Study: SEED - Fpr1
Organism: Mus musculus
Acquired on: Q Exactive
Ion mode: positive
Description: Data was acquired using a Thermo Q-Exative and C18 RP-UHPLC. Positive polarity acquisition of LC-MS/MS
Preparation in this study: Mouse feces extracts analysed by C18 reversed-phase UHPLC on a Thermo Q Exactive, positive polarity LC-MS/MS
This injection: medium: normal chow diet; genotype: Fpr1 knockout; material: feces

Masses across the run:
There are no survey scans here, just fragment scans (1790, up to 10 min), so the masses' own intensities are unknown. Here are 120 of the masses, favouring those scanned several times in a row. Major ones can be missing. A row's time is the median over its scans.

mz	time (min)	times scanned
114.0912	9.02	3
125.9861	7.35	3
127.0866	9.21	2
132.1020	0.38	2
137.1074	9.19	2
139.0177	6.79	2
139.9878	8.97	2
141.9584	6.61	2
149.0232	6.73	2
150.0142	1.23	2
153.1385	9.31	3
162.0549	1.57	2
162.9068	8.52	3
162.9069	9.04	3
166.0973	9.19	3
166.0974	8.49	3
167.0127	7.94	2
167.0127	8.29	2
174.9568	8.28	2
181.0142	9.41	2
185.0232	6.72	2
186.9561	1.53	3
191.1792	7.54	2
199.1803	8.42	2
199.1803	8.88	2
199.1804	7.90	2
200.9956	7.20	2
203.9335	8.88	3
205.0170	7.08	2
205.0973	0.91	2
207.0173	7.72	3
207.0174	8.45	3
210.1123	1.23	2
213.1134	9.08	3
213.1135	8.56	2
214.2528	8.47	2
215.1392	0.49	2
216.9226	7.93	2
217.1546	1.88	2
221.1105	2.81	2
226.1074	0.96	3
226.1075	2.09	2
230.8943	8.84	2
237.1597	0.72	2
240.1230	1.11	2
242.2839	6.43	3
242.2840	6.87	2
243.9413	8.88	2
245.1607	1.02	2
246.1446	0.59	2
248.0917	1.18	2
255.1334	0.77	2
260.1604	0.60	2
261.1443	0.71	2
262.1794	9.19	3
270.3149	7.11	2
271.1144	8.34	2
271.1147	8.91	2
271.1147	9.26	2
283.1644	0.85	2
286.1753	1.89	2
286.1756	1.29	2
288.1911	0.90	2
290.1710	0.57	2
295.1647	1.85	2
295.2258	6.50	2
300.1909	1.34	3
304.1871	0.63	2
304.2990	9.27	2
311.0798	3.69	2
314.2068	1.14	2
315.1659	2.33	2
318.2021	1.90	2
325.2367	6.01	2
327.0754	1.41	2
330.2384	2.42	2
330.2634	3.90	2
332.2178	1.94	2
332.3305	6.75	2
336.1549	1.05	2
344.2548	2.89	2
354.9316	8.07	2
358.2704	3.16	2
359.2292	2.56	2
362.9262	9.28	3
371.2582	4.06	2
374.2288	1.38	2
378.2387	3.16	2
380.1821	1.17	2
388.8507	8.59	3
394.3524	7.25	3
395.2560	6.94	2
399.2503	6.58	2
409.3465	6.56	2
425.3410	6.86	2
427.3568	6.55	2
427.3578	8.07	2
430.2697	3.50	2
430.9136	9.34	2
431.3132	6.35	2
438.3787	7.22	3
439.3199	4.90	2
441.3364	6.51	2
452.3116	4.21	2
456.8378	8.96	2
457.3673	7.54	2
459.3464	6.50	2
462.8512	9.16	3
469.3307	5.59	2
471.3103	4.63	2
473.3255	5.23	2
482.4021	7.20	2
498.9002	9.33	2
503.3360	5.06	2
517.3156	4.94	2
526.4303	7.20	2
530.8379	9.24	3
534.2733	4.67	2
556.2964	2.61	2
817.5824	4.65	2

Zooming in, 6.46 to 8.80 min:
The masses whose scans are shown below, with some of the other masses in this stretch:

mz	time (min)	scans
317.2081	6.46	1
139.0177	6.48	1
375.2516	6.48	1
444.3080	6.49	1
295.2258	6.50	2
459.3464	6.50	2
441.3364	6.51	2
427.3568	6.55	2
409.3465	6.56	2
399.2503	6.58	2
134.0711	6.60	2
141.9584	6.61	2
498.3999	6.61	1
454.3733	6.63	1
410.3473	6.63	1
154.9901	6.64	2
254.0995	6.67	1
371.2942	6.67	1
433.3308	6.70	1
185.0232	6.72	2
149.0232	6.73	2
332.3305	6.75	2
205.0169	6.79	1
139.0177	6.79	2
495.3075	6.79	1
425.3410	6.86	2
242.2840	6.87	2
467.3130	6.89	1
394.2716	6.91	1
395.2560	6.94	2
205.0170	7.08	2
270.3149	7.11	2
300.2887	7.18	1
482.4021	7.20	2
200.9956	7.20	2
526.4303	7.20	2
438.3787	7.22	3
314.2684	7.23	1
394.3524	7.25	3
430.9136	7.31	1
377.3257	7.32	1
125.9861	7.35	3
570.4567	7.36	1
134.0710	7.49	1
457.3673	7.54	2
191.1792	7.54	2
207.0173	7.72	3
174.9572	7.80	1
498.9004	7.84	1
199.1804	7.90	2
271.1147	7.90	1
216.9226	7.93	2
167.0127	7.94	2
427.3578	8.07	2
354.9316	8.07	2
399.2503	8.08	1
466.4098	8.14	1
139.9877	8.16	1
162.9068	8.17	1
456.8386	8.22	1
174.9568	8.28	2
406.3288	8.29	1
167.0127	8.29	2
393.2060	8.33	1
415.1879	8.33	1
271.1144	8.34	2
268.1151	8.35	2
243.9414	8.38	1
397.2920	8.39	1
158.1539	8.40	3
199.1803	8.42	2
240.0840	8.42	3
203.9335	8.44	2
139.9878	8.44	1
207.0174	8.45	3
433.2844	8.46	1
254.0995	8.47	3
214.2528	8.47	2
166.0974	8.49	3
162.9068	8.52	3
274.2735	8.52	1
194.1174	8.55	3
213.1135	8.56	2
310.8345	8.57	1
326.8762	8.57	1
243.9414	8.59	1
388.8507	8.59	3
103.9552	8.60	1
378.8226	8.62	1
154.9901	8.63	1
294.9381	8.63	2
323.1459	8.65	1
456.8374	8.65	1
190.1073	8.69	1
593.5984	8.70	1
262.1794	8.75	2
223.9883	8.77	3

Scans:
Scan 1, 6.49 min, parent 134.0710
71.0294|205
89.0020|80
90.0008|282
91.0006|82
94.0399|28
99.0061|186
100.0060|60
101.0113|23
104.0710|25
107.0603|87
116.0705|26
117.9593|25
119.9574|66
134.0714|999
Tentative composition C7H8N3+. Possibly formed in the source.

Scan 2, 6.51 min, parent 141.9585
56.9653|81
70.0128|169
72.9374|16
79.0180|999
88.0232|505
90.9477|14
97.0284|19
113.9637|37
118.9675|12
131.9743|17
Reads as inorganic or metal-containing ion. This scan alone may not settle the call. (p = 0.78)

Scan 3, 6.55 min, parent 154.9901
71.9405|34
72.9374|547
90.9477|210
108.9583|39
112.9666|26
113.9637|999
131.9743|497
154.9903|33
Reads as inorganic or metal-containing ion. (p = 0.80)

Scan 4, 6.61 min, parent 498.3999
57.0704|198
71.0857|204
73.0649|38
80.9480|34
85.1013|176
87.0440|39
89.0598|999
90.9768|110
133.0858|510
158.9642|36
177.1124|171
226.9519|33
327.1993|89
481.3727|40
Tentatively CCCCCCCCCCCOCCOCCOCCOCCOCCOCCOCCO or a related isomer (C25H52O8, [M+NH4]+). (p = 0.70).
Peak formulas, by exact mass:
- 57.0704: C4H9+
- 71.0857: C5H11+
- 85.1013: C6H13+
- 89.0598: C4H9O2+
- 133.0858: C6H13O3+
- 177.1124: C8H17O4+

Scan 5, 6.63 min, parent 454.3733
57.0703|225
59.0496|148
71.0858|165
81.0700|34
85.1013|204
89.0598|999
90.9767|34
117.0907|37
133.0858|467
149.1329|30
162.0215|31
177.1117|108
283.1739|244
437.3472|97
Tentatively CCCCCCCCCCCOCCOCCOCCOCCOCCOCCO or a related isomer (C23H48O7, [M+NH4]+). (p = 0.66). Class: Organooxygen compounds.
Peak formulas, by exact mass:
- 57.0703: C4H9+
- 59.0496: C3H7O+
- 71.0858: C5H11+
- 85.1013: C6H13+
- 89.0598: C4H9O2+
- 133.0858: C6H13O3+
- 177.1117: C8H17O4+
- 283.1739: C12H27O7+
- 437.3472: C23H49O7+ loss of NH3

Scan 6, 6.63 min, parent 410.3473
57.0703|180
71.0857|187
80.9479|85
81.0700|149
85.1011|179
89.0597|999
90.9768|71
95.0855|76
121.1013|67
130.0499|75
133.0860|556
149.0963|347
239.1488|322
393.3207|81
Tentatively 2-[2-[2-[2-(2-undecoxyethoxy)ethoxy]ethoxy]ethoxy]ethanol, CCCCCCCCCCCOCCOCCOCCOCCOCCO or a related isomer (C21H44O6, [M+NH4]+). (p = 0.54). Class: Organooxygen compounds.
Peak formulas, by exact mass:
- 57.0703: C4H9+
- 71.0857: C5H11+
- 81.0700: C6H9+
- 85.1011: C6H13+
- 95.0855: C7H11+
- 121.1013: C9H13+
- 149.0963: C10H13O+
- 239.1488: C10H23O6+
- 393.3207: C21H45O6+ loss of NH3

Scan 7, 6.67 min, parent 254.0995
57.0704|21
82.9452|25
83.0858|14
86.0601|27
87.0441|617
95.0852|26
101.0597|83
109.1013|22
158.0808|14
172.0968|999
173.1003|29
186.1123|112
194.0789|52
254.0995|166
Tentatively 2-[acetyl(2-acetyloxyethyl)amino]ethyl acetate, CC(=O)OCCN(CCOC(C)=O)C(C)=O (C10H17NO5, [M+Na]+). (p = 0.65).
Ranked candidates for C10H17NO5 [M+Na]+:
- 2-[acetyl(2-acetyloxyethyl)amino]ethyl acetate, CC(=O)OCCN(CCOC(C)=O)C(C)=O 0.65
- something else 0.35
Peak formulas, by exact mass:
- 87.0441: C4H7O2+
- 101.0597: C5H9O2+
- 172.0968: C8H14NO3+ loss of C2H3NaO2
- 186.1123: C9H16NO3+ loss of CHNaO2
- 194.0789: C8H13NNaO3+ loss of C2H4O2
- 254.0995: precursor

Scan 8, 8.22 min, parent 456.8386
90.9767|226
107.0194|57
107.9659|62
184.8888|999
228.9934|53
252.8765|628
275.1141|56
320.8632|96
Reads as inorganic or metal-containing ion. (p = 0.80)

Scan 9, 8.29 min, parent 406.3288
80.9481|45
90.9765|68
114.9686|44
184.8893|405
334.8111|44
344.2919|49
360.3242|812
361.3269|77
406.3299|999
Likely formula C23H45NO3 ([M+Na]+, ion C23H45NNaO3+). Another ion of the same compound would help confirm this. (p = 0.89).
Peak formulas, by exact mass:
- 344.2919: C21H39NNaO+ loss of C2H6O2
- 360.3242: C22H43NNaO+ loss of CH2O2
- 406.3299: precursor

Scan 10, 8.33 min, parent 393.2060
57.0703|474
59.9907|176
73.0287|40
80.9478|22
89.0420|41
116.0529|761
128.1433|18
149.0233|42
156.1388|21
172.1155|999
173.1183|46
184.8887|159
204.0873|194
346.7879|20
Likely formula C18H36N2OS3 ([M+H]+, ion C18H37N2OS3+). (p = 0.88).
Ranked candidates for C18H36N2OS3 [M+H]+:
- CCCCN(CCCC)C(=O)SSC(=S)N(CCCC)CCCC (in silico) 0.16
- CCCCN(CCCC)C(=S)S(=O)C(=S)N(CCCC)CCCC (in silico) 0.03
- something else 0.81
Peak formulas, by exact mass:
- 57.0703: C4H9+
- 59.9907: CH2NS+
- 89.0420: C4H9S+
- 116.0529: C5H10NS+
- 172.1155: C9H18NS+
- 204.0873: C9H18NS2+

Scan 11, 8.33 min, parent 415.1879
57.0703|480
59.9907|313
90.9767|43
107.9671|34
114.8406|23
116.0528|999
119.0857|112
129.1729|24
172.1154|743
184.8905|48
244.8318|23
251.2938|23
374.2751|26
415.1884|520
Elutes with scan 10, and together they fit one molecule, C18H36N2OS3, as [M+H]+ there and [M+Na]+ here. That would make the ion C18H36N2NaOS3+.
Peak formulas, by exact mass:
- 57.0703: C4H9+
- 59.9907: CH2NS+
- 116.0528: C5H10NS+
- 119.0857: C9H11+
- 172.1154: C9H18NS+
- 415.1884: precursor

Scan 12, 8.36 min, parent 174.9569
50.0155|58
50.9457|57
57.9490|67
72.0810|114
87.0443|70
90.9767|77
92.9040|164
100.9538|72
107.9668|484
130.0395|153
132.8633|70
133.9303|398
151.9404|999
Reads as inorganic or metal-containing ion. This scan alone may not settle the call. (p = 0.78)

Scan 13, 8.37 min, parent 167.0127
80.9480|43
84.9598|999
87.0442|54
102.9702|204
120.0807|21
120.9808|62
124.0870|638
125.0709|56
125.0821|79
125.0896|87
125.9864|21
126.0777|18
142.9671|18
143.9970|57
Reads as inorganic or metal-containing ion. (p = 0.80)

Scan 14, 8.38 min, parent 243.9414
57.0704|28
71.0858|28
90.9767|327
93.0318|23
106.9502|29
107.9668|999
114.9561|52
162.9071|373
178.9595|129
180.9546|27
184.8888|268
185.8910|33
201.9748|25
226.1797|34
Reads as inorganic or metal-containing ion. (p = 0.80)

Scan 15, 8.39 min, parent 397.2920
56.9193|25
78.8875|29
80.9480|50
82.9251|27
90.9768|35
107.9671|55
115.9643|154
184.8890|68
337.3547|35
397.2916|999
Tentative composition C21H42NaO5+. Another ion of the same compound would help confirm this.

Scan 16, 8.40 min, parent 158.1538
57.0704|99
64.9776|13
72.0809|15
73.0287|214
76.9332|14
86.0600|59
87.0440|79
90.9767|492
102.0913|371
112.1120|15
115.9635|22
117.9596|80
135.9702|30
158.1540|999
Tentative composition C9H20NO+.

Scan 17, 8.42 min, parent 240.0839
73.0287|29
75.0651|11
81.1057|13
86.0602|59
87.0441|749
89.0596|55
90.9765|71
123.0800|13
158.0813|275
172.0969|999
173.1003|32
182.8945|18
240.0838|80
Likely formula C9H15NO5 ([M+Na]+, ion C9H15NNaO5+). Another ion of the same compound would help confirm this. (p = 0.76).
Peak formulas, by exact mass:
- 86.0602: C4H8NO+
- 87.0441: C4H7O2+
- 89.0596: C4H9O2+
- 158.0813: C7H12NO3+ loss of C2H3NaO2
- 172.0969: C8H14NO3+ loss of CHNaO2
- 240.0838: precursor

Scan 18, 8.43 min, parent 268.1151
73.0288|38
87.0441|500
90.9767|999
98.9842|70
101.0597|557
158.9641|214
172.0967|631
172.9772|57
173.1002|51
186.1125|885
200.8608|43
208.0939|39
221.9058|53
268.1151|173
By mass alone: 101.0597 C5H9O2+, 87.0441 C4H7O2+.

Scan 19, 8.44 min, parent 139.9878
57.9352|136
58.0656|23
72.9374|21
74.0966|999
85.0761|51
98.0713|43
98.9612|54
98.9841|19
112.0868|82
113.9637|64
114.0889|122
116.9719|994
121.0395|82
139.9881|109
No confident match or formula.

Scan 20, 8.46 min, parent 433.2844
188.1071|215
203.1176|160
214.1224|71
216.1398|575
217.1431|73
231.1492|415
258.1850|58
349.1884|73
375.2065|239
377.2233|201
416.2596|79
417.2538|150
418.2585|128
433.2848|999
Ion formula C28H37N2O2+; adduct and structure open. (p = 0.99). Class: Quinolines and derivatives.
Peak formulas, by exact mass:
- 188.1071: C12H14NO+
- 203.1176: C12H15N2O+
- 214.1224: C14H16NO+
- 231.1492: C14H19N2O+
- 258.1850: C17H24NO+
- 375.2065: C24H27N2O2+ loss of C4H10
- 377.2233: C24H29N2O2+ loss of C4H8
- 416.2596: C28H34NO2+ loss of NH3
- 417.2538: C27H33N2O2+ loss of CH4
- 433.2848: precursor

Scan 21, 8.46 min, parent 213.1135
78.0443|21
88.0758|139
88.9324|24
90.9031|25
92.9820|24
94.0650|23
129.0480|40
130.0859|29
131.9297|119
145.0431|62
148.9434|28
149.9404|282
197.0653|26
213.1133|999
Reads as inorganic or metal-containing ion. This scan alone may not settle the call. (p = 0.78)

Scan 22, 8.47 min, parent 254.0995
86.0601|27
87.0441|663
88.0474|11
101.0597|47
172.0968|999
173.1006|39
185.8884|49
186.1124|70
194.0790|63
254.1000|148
Tentatively 2-[acetyl(2-acetyloxyethyl)amino]ethyl acetate, CC(=O)OCCN(CCOC(C)=O)C(C)=O (C10H17NO5, [M+Na]+). (p = 0.65). Class: Carboxylic acids and derivatives.
Ranked candidates for C10H17NO5 [M+Na]+:
- 2-[acetyl(2-acetyloxyethyl)amino]ethyl acetate, CC(=O)OCCN(CCOC(C)=O)C(C)=O 0.65
- something else 0.35
Peak formulas, by exact mass:
- 87.0441: C4H7O2+
- 101.0597: C5H9O2+
- 172.0968: C8H14NO3+ loss of C2H3NaO2
- 186.1124: C9H16NO3+ loss of CHNaO2
- 194.0790: C8H13NNaO3+ loss of C2H4O2
- 254.1000: precursor

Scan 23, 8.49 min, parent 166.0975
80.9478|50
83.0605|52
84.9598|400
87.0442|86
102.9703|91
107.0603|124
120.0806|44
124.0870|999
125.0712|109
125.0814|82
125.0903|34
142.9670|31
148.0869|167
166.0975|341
Likely formula C8H11N3O ([M+H]+, ion C8H12N3O+). (p = 0.86).
Ranked candidates for C8H11N3O [M+H]+:
- N-(2,4-diaminophenyl)acetamide, CC(=O)Nc1ccc(N)cc1N 0.08
- CC(=O)Nc1cnc(C)nc1C (in silico) 0.05
- N-(2,5-dimethylpyrimidin-4-yl)acetamide, CC(=O)Nc1nc(C)ncc1C (in silico) 0.03
- something else 0.84
Peak formulas, by exact mass:
- 83.0605: C4H7N2+ loss of C4H5NO
- 107.0603: C6H7N2+ loss of C2H5NO
- 124.0870: C6H10N3+ loss of C2H2O
- 125.0712: C6H9N2O+ loss of C2H3N
- 148.0869: C8H10N3+ loss of H2O
- 166.0975: precursor

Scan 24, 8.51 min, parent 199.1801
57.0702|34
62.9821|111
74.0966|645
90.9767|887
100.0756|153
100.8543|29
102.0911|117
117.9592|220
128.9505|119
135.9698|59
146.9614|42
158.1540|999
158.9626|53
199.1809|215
Tentative composition C11H23N2O+. (p = 0.89).
Peak formulas, by exact mass:
- 74.0966: C4H12N+
- 100.0756: C5H10NO+ loss of C6H13N
- 102.0911: C5H12NO+ loss of C6H11N
- 158.1540: C9H20NO+ loss of C2H3N
- 199.1809: precursor

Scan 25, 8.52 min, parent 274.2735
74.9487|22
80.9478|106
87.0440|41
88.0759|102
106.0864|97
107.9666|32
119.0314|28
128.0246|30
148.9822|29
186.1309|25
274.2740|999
Ion formula C16H36NO2+; adduct and structure open.

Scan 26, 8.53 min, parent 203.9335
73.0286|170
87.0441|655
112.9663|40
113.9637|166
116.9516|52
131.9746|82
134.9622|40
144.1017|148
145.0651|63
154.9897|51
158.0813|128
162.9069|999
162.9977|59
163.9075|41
No confident match or formula.

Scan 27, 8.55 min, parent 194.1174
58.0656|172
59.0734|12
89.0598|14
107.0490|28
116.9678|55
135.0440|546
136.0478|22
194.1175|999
Tentatively (4-carboxyphenyl)methyl-trimethylazanium, C[N+](C)(C)Cc1ccc(C(=O)O)cc1 (C11H16NO2, [M]+). (p = 0.57).
Ranked candidates for C11H16NO2 [M]+:
- (4-carboxyphenyl)methyl-trimethylazanium, C[N+](C)(C)Cc1ccc(C(=O)O)cc1 0.57
- (3-carboxyphenyl)methyl-trimethylazanium, C[N+](C)(C)Cc1cccc(C(=O)O)c1 0.06
- something else 0.37
Peak formulas, by exact mass:
- 58.0656: C3H8N+
- 107.0490: C7H7O+ loss of C4H9NO
- 135.0440: C8H7O2+ loss of C3H9N
- 194.1175: precursor

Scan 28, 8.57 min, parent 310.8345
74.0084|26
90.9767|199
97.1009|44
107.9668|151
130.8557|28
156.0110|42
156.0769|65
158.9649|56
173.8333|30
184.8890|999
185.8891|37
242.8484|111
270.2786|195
Reads as inorganic or metal-containing ion. (p = 0.80)

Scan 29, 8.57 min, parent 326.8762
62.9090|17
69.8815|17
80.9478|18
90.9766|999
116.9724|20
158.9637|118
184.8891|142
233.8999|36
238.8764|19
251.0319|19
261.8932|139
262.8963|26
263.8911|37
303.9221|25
Reads as inorganic or metal-containing ion. (p = 0.80)

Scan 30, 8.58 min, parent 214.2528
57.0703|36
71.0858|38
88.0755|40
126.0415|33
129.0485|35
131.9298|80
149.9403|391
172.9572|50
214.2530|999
Tentative composition C14H32N+.

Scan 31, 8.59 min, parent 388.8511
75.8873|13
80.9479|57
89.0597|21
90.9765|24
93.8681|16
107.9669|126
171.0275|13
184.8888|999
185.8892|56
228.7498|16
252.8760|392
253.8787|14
Reads as inorganic or metal-containing ion. (p = 0.80)

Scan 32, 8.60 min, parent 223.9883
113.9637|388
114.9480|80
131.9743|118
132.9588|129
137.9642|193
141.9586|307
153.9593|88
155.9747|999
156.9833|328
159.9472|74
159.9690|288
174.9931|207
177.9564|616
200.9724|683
Reads as inorganic or metal-containing ion. (p = 0.80)

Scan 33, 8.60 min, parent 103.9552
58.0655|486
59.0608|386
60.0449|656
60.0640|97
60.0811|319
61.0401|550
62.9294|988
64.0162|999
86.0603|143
No annotation.

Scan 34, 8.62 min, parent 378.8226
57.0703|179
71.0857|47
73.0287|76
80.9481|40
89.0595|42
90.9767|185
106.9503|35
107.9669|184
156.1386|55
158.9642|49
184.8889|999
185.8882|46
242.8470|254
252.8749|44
Reads as inorganic or metal-containing ion. (p = 0.80)

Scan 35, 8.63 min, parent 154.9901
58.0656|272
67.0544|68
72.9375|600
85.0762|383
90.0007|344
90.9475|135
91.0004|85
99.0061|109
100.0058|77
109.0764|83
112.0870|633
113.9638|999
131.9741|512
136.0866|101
Likely iron adduct ion: FeC4H7N2O+. (p = 0.95)

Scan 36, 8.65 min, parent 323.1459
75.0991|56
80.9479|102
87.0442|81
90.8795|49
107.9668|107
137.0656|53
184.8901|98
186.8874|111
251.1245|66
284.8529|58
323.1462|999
Tentative composition C15H24NaO6+. Another ion of the same compound would help confirm this.

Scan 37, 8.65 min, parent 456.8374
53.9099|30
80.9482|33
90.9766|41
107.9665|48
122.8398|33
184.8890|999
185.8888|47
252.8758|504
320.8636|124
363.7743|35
Reads as inorganic or metal-containing ion. (p = 0.80)

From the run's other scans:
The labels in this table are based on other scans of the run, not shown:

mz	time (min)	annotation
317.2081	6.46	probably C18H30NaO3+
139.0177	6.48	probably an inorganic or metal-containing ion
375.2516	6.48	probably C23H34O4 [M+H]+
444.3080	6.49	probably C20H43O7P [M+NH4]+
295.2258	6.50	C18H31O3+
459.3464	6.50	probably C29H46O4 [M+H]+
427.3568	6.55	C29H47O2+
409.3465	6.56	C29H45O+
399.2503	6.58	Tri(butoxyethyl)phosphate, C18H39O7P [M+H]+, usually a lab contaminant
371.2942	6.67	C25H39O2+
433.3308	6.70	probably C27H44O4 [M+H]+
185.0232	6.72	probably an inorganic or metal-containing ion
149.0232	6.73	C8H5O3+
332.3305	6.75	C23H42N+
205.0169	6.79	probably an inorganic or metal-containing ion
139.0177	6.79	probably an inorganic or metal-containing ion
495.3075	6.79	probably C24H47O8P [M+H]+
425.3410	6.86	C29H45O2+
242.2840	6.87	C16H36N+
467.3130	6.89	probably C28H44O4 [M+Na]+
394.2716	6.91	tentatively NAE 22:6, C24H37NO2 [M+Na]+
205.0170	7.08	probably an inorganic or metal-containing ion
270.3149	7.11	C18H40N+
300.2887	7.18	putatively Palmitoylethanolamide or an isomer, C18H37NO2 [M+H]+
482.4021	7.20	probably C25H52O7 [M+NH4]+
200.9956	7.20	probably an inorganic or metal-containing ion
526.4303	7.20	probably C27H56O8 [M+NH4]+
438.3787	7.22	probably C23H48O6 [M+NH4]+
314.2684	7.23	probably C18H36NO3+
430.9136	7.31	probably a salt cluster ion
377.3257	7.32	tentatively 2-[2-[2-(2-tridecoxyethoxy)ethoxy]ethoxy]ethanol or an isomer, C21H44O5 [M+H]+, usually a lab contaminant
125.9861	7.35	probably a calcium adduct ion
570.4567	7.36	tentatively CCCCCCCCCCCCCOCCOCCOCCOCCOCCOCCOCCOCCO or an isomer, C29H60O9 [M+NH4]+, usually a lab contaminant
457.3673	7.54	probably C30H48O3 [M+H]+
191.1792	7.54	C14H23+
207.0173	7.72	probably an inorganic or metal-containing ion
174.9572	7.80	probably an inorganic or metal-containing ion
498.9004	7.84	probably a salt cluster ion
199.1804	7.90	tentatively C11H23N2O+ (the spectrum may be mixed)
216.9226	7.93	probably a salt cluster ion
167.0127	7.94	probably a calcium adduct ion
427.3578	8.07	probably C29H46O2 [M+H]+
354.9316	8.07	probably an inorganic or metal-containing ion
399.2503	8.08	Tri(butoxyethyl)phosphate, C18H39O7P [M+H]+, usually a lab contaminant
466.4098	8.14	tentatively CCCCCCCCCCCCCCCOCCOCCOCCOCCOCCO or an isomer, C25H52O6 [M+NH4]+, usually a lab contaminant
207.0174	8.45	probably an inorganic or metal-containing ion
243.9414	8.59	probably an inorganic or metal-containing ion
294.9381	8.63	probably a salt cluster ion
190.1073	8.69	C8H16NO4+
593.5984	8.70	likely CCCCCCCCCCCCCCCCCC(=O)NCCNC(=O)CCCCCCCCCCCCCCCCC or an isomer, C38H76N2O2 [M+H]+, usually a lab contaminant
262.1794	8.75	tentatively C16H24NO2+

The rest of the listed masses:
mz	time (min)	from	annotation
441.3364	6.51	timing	probably [M+H-H2O]+ of the molecule that gives 459.3464 (C29H46O4)
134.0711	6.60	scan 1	tentatively C7H8N3+
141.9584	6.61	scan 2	probably an inorganic or metal-containing ion
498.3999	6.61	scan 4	tentatively CCCCCCCCCCCOCCOCCOCCOCCOCCOCCOCCO or an isomer, C25H52O8 [M+NH4]+, usually a lab contaminant
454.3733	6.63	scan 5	tentatively CCCCCCCCCCCOCCOCCOCCOCCOCCOCCO or an isomer, C23H48O7 [M+NH4]+, usually a lab contaminant
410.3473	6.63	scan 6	tentatively 2-[2-[2-[2-(2-undecoxyethoxy)ethoxy]ethoxy]ethoxy]ethanol or an isomer, C21H44O6 [M+NH4]+, usually a lab contaminant
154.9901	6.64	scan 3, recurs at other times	probably an inorganic or metal-containing ion (perhaps background, or a peak's tail)
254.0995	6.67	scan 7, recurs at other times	tentatively 2-[acetyl(2-acetyloxyethyl)amino]ethyl acetate, C10H17NO5 [M+Na]+, usually a lab contaminant (perhaps background, or a peak's tail)
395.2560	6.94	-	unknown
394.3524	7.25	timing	probably [M+NH4]+ of the molecule that gives 377.3257 (C21H44O5), usually a lab contaminant
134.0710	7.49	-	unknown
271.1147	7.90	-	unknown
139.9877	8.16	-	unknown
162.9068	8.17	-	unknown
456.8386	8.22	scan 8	probably an inorganic or metal-containing ion
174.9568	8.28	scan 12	probably an inorganic or metal-containing ion
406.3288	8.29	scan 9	probably C23H45NO3 [M+Na]+
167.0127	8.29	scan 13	probably an inorganic or metal-containing ion
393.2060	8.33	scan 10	probably C18H36N2OS3 [M+H]+
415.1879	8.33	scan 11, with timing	probably [M+Na]+ of the molecule that gives 393.2060 (C18H36N2OS3)
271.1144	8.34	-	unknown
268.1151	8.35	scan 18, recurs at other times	unknown (perhaps background, or a peak's tail)
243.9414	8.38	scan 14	probably an inorganic or metal-containing ion
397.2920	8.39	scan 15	tentatively C21H42NaO5+
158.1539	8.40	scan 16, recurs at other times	tentatively C9H20NO+ (perhaps background, or a peak's tail)
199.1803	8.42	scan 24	tentatively C11H23N2O+
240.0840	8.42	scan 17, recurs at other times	probably C9H15NO5 [M+Na]+ (perhaps background, or a peak's tail)
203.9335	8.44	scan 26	unknown
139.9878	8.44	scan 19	unknown
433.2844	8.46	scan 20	C28H37N2O2+
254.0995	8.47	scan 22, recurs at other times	tentatively 2-[acetyl(2-acetyloxyethyl)amino]ethyl acetate, C10H17NO5 [M+Na]+, usually a lab contaminant (perhaps background, or a peak's tail)
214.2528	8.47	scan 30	tentatively C14H32N+
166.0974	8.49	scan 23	probably C8H11N3O [M+H]+
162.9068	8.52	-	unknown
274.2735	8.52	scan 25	probably C16H36NO2+
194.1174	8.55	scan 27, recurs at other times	tentatively (4-carboxyphenyl)methyl-trimethylazanium, C11H16NO2 [M]+, usually a lab contaminant (perhaps background, or a peak's tail)
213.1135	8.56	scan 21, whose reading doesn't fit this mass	unknown
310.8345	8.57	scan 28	probably an inorganic or metal-containing ion
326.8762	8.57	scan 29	probably an inorganic or metal-containing ion
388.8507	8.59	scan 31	probably an inorganic or metal-containing ion
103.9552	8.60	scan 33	unknown
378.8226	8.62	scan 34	probably an inorganic or metal-containing ion
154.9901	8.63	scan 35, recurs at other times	probably an iron adduct ion (perhaps background, or a peak's tail)
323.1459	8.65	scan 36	tentatively C15H24NaO6+
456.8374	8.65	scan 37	probably an inorganic or metal-containing ion
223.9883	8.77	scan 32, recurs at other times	probably an inorganic or metal-containing ion (perhaps background, or a peak's tail)

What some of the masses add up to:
- At 6.50 min, 2 masses probably come from one molecule, C29H46O4: 459.3464 [M+H]+ and 441.3364 [M+H-H2O]+.
- At 7.32 min, 2 masses probably come from one molecule, tentatively 2-[2-[2-(2-tridecoxyethoxy)ethoxy]ethoxy]ethanol or an isomer (C21H44O5), usually a lab contaminant: 377.3257 [M+H]+ and 394.3524 [M+NH4]+.
- At 8.33 min, 2 masses probably come from one molecule, C18H36N2OS3: 393.2060 [M+H]+ and 415.1879 [M+Na]+.